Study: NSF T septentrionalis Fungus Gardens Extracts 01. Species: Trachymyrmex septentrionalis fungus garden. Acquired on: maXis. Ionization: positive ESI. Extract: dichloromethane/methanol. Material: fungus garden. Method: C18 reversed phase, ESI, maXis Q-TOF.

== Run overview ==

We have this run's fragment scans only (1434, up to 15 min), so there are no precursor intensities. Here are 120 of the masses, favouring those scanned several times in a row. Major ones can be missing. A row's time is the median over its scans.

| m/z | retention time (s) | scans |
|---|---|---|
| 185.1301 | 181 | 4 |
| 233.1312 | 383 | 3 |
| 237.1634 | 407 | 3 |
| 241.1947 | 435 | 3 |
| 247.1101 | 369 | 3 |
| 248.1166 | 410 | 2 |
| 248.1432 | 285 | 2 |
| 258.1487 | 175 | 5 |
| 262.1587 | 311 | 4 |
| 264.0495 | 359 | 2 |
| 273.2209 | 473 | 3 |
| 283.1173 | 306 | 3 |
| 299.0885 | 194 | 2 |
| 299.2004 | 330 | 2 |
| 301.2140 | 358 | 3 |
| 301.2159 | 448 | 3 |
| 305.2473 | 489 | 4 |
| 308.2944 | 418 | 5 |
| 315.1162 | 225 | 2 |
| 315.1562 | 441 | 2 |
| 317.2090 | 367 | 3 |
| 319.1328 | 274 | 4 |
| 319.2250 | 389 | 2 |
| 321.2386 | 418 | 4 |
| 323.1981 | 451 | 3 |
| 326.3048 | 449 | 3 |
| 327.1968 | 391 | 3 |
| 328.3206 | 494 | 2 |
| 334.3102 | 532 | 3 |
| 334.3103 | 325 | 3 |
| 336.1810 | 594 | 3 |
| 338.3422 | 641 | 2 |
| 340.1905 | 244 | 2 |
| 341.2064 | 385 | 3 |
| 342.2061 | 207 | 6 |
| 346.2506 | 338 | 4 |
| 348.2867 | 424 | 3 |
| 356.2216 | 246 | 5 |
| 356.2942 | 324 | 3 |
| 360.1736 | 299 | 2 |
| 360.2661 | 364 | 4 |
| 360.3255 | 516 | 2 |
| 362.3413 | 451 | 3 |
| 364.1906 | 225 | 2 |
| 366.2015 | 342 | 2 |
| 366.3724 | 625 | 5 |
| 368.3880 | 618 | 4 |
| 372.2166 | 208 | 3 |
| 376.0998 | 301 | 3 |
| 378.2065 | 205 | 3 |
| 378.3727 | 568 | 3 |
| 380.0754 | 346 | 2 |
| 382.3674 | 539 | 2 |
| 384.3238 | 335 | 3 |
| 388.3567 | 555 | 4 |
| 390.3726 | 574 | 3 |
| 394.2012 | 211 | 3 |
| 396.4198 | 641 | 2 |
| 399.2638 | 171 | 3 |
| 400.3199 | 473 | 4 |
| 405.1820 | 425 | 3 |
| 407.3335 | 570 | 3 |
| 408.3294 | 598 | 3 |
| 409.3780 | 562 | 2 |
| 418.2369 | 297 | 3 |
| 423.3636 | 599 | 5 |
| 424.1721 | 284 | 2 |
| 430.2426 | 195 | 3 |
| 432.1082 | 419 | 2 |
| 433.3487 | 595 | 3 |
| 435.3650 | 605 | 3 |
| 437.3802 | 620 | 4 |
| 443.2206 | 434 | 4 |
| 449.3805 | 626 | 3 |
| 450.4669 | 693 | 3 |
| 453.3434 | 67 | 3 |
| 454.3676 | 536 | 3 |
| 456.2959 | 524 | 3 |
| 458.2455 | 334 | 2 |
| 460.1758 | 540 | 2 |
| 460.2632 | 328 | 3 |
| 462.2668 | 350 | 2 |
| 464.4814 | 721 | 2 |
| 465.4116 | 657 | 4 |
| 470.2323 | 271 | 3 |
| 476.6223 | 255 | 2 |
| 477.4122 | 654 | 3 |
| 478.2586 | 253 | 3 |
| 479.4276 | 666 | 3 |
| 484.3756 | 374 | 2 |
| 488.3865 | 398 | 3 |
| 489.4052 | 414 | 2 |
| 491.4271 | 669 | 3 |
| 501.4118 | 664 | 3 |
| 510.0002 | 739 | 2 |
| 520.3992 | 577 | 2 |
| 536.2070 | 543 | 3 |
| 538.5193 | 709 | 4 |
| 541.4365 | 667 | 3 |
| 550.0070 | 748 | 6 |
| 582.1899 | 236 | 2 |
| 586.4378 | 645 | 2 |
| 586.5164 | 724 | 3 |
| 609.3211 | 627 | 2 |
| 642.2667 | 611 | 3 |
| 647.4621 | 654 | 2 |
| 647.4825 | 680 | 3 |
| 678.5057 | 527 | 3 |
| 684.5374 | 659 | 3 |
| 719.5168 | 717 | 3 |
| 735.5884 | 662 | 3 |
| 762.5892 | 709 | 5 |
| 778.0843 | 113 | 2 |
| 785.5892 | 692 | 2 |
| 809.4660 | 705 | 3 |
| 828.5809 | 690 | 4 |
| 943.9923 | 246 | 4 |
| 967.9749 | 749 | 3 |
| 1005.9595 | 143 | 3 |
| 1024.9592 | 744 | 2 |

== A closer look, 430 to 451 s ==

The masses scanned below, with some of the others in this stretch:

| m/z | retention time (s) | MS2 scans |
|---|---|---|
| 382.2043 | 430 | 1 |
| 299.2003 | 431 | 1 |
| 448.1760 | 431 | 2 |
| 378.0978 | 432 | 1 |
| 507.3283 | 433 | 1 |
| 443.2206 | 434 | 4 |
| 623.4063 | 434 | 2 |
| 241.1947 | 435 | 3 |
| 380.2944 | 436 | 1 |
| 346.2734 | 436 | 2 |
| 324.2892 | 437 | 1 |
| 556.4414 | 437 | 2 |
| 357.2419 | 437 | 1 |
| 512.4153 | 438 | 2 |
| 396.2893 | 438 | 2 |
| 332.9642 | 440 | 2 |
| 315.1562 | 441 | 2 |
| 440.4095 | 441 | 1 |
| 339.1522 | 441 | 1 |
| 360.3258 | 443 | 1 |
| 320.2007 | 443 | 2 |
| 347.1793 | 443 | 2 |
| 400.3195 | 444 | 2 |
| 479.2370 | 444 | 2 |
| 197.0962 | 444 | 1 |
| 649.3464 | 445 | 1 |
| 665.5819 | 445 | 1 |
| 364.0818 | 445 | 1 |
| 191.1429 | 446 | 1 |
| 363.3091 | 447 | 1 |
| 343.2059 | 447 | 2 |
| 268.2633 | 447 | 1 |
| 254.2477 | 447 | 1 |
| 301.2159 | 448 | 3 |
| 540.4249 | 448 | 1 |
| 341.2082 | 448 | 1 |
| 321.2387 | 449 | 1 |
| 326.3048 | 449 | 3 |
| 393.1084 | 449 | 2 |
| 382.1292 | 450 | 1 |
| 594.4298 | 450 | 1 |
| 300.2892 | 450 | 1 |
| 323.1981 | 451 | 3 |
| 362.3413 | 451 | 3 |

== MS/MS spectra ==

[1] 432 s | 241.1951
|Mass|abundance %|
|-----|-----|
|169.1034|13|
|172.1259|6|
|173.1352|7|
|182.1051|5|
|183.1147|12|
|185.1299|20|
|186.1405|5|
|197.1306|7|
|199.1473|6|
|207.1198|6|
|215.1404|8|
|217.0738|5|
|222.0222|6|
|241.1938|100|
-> Composition C18H25+; not identified further. A better scan would help confirm this.

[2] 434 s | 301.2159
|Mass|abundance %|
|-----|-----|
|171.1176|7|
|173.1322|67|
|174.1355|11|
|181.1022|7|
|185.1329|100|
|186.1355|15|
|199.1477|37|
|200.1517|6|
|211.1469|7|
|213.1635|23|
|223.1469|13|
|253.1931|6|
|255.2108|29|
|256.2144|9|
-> Ion C20H29O2+, likely [M+H]+ of C20H28O2; structure open. Estimated probability 0.98.
Ranked candidates for C20H28O2 [M+H]+: dehydroabietic acid, CC(C)c1ccc2c(c1)CCC1C(C)(C(=O)O)CCCC21C 0.12 | CC(C)c1ccc2c(c1)CC(O)C1C(C)(C=O)CCCC21C 0.04 | CC(C)c1ccc2c(c1)CCC1C2(C)CCC(O)C1(C)C=O 0.04 | something else 0.80
Assigned peaks: 171.1176 = C13H15+ | 173.1322 = C13H17+ | 185.1329 = C14H17+ | 199.1477 = C15H19+ | 213.1635 = C16H21+ loss of C4H8O2 | 223.1469 = C17H19+ | 255.2108 = C19H27+ loss of CH2O2

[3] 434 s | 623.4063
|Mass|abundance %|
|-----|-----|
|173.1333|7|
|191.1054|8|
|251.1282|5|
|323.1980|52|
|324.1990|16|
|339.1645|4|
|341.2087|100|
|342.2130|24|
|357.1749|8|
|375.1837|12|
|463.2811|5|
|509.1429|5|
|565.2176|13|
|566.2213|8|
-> Composition C40H56NaO4+; not identified further. A better scan would help confirm this. Estimated probability 0.93.
Assigned peaks: 173.1333 = C13H17+ | 251.1282 = C14H19O4+ | 323.1980 = C20H28NaO2+ | 341.2087 = C20H30NaO3+ | 463.2811 = C28H40NaO4+

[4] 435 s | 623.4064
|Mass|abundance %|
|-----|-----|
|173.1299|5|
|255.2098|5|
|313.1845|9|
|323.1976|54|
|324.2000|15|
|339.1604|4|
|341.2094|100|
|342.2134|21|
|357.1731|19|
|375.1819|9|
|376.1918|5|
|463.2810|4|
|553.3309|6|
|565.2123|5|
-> Composition C40H56NaO4+; not identified further. A better scan would help confirm this. Estimated probability 0.93.
Assigned peaks: 255.2098 = C19H27+ | 323.1976 = C20H28NaO2+ | 463.2810 = C28H40NaO4+ | 553.3309 = C35H46NaO4+ loss of C5H10

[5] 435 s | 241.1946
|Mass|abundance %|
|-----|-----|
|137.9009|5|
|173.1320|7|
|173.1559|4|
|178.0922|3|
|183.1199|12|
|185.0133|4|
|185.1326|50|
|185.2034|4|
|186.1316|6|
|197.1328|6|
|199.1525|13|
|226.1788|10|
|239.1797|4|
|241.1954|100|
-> Best ion formula, uncertain: C18H25+. Estimated probability 0.57.
Assigned peaks: 173.1320 = C13H17+ loss of C5H8 | 185.1326 = C14H17+ loss of C4H8 | 197.1328 = C15H17+ loss of C3H8 | 241.1954 = C18H25+ (precursor)

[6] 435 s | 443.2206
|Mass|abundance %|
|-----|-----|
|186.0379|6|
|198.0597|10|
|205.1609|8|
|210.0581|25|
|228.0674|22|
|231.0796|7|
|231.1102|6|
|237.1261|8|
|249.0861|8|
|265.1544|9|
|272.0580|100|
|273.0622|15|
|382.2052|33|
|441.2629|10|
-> Formula candidates: C21H35N2O6S+ 0.30.

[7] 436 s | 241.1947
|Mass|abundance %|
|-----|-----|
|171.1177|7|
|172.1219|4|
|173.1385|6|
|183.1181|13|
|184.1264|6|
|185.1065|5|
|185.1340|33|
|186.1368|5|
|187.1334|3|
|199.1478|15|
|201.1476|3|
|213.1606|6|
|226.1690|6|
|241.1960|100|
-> Composition C18H25+; not identified further. A better scan would help confirm this.

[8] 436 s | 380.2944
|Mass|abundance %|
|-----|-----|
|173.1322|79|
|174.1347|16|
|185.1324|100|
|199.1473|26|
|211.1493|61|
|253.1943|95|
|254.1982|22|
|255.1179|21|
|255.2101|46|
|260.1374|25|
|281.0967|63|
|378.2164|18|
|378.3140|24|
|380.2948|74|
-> Formula candidates: C26H38NO+ 0.64. Top candidate: [M+H]+ of C26H37NO. If C26H38NO+: peaks explained: 255.2101 C19H27+, 253.1943 C19H25+, 199.1473 C15H19+, 185.1324 C14H17+, 173.1322 C13H17+.

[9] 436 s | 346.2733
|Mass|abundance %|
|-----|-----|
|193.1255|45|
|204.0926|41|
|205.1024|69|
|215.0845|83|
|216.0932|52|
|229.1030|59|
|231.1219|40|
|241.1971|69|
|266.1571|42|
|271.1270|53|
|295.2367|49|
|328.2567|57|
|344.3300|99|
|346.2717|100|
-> Best ion formula, uncertain: C22H36NO2+. Some main peaks are unassigned, so the spectrum may be mixed.

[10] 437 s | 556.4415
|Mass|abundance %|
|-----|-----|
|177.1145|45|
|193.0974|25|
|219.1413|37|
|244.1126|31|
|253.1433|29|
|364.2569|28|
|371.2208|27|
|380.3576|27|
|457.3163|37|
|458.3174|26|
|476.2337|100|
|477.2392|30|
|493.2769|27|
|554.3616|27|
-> Best ion formula, uncertain: C28H62NO9+. Some main peaks are unassigned, so the spectrum may be mixed.

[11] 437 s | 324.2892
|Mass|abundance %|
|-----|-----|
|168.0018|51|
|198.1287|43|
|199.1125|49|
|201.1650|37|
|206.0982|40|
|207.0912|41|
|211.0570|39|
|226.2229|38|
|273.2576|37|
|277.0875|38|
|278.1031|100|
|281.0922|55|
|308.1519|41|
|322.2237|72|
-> Best ion formula, uncertain: C20H38NO2+. Some main peaks are unassigned, so the spectrum may be mixed.

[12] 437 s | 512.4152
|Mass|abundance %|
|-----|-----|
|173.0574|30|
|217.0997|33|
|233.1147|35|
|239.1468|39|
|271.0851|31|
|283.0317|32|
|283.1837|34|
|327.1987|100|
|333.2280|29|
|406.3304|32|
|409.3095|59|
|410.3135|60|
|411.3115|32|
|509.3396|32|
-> Best ion formula, uncertain: C26H58NO8+.

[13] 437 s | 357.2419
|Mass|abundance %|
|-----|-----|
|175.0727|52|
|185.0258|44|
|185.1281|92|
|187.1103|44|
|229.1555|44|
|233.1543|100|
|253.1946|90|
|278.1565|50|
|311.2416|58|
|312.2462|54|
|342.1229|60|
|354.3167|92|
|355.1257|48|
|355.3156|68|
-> Composition C23H33O3+; not identified further. Some main peaks are unassigned, so the spectrum may be mixed.

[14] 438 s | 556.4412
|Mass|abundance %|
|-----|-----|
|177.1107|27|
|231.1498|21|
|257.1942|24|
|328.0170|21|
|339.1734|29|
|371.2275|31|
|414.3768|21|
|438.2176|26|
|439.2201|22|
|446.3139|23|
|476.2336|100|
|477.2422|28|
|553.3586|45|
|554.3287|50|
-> Best ion formula, uncertain: C28H62NO9+. Some main peaks are unassigned, so the spectrum may be mixed.

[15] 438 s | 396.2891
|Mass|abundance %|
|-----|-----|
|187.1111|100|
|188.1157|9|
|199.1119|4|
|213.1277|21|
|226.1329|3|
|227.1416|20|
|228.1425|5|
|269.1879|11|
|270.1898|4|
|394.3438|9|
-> Best ion formula, uncertain: C26H38NO2+. A better scan would help confirm this. Estimated probability 0.87.
Assigned peaks: 187.1111 = C13H15O+ | 199.1119 = C14H15O+ | 213.1277 = C15H17O+

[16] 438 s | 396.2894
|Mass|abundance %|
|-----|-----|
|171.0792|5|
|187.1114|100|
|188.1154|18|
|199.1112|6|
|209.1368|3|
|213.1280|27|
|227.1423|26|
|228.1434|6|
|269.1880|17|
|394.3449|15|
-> Best ion formula, uncertain: C26H38NO2+. A better scan would help confirm this. Estimated probability 0.87.
Assigned peaks: 187.1114 = C13H15O+ | 199.1112 = C14H15O+ | 213.1280 = C15H17O+ | 227.1423 = C16H19O+

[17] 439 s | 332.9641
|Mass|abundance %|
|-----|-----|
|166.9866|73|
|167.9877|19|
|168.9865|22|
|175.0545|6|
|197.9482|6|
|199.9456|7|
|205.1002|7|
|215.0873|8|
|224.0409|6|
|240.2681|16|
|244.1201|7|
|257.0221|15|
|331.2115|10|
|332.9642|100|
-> Likely inorganic or metal-containing ion. A better scan would help confirm this. Estimated probability 0.69.

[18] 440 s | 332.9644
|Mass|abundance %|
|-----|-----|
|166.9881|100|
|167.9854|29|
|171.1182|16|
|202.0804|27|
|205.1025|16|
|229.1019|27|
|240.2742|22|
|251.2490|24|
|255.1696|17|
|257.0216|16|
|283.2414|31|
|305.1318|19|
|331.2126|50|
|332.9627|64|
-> Likely inorganic or metal-containing ion. A better scan would help confirm this. Estimated probability 0.74.

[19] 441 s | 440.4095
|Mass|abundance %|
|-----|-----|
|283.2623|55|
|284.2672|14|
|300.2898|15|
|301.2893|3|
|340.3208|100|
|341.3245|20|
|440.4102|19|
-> Ion C27H54NO3+, likely [M+H]+ of C27H53NO3; structure open. Estimated probability 0.89.
Ranked candidates for C27H53NO3 [M+H]+: CCCCCCCCCCCCCCCC(=O)OCCN1C(C)(C)CC(O)CC1(C)C (in silico) 0.20 | something else 0.80
Assigned peaks: 283.2623 = C18H35O2+ | 300.2898 = C18H38NO2+ | 340.3208 = C21H42NO2+ | 440.4102 = C27H54NO3+ (precursor)

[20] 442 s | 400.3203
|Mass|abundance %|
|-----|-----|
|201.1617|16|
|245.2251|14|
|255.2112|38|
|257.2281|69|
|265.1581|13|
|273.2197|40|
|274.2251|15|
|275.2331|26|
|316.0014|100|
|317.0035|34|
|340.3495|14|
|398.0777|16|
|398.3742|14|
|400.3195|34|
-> Best ion formula, uncertain: C26H42NO2+. Some main peaks are unassigned, so the spectrum may be mixed.

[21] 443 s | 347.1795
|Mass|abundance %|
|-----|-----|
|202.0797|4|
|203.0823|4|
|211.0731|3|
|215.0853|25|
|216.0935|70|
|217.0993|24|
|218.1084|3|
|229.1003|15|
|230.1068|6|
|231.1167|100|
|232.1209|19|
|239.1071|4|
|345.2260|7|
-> Formula candidates: C19H27N2O2S+ 0.08.

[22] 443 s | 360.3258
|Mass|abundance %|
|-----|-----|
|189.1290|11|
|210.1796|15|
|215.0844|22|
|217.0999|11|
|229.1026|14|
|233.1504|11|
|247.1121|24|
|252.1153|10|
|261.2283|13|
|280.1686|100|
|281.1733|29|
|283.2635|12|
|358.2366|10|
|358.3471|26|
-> Best ion formula, uncertain: C24H42NO+. A better scan would help confirm this. Some main peaks are unassigned, so the spectrum may be mixed.

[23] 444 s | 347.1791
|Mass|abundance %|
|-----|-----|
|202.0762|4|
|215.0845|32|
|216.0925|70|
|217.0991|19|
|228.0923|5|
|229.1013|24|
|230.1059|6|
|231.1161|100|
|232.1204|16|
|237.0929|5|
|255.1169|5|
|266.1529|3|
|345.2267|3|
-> Formula candidates: C27H23+ 0.74; C19H27N2O2S+ 0.26. If C27H23+: peaks explained: 255.1169 C20H15+, 231.1161 C18H15+, 229.1013 C18H13+, 215.0845 C17H11+.

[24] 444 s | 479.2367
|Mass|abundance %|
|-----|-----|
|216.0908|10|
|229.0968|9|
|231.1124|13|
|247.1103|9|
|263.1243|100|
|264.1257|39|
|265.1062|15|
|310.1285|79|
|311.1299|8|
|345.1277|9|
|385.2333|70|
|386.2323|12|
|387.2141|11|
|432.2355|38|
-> Best ion formula, uncertain: C22H36N2NaO8+. Estimated probability 0.64.
Assigned peaks: 229.0968 = C13H13N2O2+ | 231.1124 = C13H15N2O2+ | 265.1062 = C14H17O5+ | 310.1285 = C15H20NO6+ | 385.2333 = C19H33N2O6+ loss of C3H3NaO2 | 387.2141 = C21H32NaO5+ loss of CH4N2O3

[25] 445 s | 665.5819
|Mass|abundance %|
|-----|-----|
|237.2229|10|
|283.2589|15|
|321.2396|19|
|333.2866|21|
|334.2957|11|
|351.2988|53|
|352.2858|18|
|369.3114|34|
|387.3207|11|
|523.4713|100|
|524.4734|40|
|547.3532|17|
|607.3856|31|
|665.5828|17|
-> Best ion formula, uncertain: C40H77N2O5+. Estimated probability 0.69.
Assigned peaks: 321.2396 = C15H33N2O5+ | 334.2957 = C18H40NO4+ | 351.2988 = C21H39N2O2+ | 352.2858 = C21H38NO3+ | 369.3114 = C21H41N2O3+ | 387.3207 = C21H43N2O4+ | 523.4713 = C33H63O4+ | 665.5828 = C40H77N2O5+ (precursor)

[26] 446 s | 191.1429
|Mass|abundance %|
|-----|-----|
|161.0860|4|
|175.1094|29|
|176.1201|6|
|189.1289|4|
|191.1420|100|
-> Ion C13H19O+, likely [M+H]+ of C13H18O; structure open.

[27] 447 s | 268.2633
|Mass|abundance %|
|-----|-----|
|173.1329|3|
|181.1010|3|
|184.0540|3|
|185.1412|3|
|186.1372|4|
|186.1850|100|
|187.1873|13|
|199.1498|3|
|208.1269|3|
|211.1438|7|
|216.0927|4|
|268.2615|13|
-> Ion C17H34NO+, likely [M+H]+ of C17H33NO; structure open. Estimated probability 0.79.
Assigned peaks: 186.1850 = C11H24NO+ loss of C6H10 | 268.2615 = C17H34NO+ (precursor)

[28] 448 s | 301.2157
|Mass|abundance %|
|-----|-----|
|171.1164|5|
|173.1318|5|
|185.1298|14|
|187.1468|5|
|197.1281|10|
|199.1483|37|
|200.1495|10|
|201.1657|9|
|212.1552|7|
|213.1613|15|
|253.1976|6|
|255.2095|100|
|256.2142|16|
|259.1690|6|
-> Composition C20H29O2+; not identified further. A better scan would help confirm this. Estimated probability 0.96.
Ranked candidates for C20H28O2 [M+H]+: dehydroabietic acid, CC(C)c1ccc2c(c1)CCC1C(C)(C(=O)O)CCCC21C 0.18 | Grandiflorenic acid, C=C1CC2C=C3C(CCC4C(C)(C(=O)O)CCCC34C)(C1)C2 0.10 | CC(C)c1ccc2c(c1)CCC1C(C)(OC=O)CCCC21C 0.05 | something else 0.67
Assigned peaks: 171.1164 = C13H15+ | 173.1318 = C13H17+ | 199.1483 = C15H19+ | 255.2095 = C19H27+ loss of CH2O2 | 259.1690 = C17H23O2+ loss of C3H6

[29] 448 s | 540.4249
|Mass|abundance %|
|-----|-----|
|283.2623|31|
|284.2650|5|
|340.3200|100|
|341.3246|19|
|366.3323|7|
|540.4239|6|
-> Ion C31H58NO6+, likely [M+H]+ of C31H57NO6; structure open. Estimated probability 0.81. Class: Fatty Acyls.
Ranked candidates for C31H57NO6 [M+H]+: CCCCCCCCCCCCCCCC(=O)OCCN1C(C)(C)CC(OC(=O)CCC(=O)O)CC1(C)C (in silico) 0.23 | something else 0.77
Assigned peaks: 283.2623 = C18H35O2+ | 340.3200 = C21H42NO2+ | 540.4239 = C31H58NO6+ (precursor)

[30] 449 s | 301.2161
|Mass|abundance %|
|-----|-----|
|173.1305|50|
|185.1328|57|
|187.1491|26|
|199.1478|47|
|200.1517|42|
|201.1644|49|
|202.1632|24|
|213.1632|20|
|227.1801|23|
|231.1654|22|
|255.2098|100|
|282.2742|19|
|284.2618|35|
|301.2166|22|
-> Composition C20H29O2+; not identified further. Some main peaks are unassigned, so the spectrum may be mixed.

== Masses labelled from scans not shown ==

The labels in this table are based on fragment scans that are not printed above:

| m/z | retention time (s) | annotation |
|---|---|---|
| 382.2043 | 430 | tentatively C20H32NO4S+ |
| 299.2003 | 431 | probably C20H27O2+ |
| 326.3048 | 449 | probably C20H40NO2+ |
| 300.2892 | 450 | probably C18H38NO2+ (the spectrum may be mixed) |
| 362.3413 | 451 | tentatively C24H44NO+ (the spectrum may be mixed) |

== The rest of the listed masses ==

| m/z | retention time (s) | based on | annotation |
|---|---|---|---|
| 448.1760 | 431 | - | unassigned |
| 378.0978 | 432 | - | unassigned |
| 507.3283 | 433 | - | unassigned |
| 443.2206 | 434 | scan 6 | unassigned |
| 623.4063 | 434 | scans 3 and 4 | probably C40H56NaO4+ |
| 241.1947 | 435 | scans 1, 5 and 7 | probably C18H25+ |
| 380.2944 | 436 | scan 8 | unassigned |
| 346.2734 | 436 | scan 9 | tentatively C22H36NO2+ (the spectrum may be mixed) |
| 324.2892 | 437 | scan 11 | tentatively C20H38NO2+ (the spectrum may be mixed) |
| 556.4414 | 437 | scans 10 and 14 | tentatively C28H62NO9+ (the spectrum may be mixed) |
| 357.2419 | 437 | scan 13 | probably C23H33O3+ (the spectrum may be mixed) |
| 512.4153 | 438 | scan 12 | tentatively C26H58NO8+ |
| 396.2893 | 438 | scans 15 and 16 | tentatively C26H38NO2+ |
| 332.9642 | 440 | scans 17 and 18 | probably an inorganic or metal-containing ion |
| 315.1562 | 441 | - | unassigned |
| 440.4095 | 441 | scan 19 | probably C27H53NO3 [M+H]+ |
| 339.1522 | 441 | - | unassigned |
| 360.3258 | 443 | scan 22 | tentatively C24H42NO+ (the spectrum may be mixed) |
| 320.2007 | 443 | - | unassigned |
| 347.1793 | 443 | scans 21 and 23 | unassigned |
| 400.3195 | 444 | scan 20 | tentatively C26H42NO2+ (the spectrum may be mixed) |
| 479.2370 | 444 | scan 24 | tentatively C22H36N2NaO8+ |
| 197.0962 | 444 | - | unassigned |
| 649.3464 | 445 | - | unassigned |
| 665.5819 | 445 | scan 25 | tentatively C40H77N2O5+ |
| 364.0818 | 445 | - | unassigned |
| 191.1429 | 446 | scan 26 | probably C13H18O [M+H]+ |
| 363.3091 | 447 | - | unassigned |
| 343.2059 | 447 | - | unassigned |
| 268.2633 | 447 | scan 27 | probably C17H33NO [M+H]+ |
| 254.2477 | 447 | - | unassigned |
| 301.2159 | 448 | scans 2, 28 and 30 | probably C20H28O2 [M+H]+ |
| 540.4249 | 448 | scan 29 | probably C31H57NO6 [M+H]+ |
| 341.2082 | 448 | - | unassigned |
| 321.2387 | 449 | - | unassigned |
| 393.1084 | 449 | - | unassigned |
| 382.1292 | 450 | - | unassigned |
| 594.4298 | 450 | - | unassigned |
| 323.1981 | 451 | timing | probably [M+Na]+ of the molecule that gives 301.2159 (C20H28O2) |

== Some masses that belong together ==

- At 448 s, 2 masses probably come from one molecule, C20H28O2: 301.2159 [M+H]+ and 323.1981 [M+Na]+.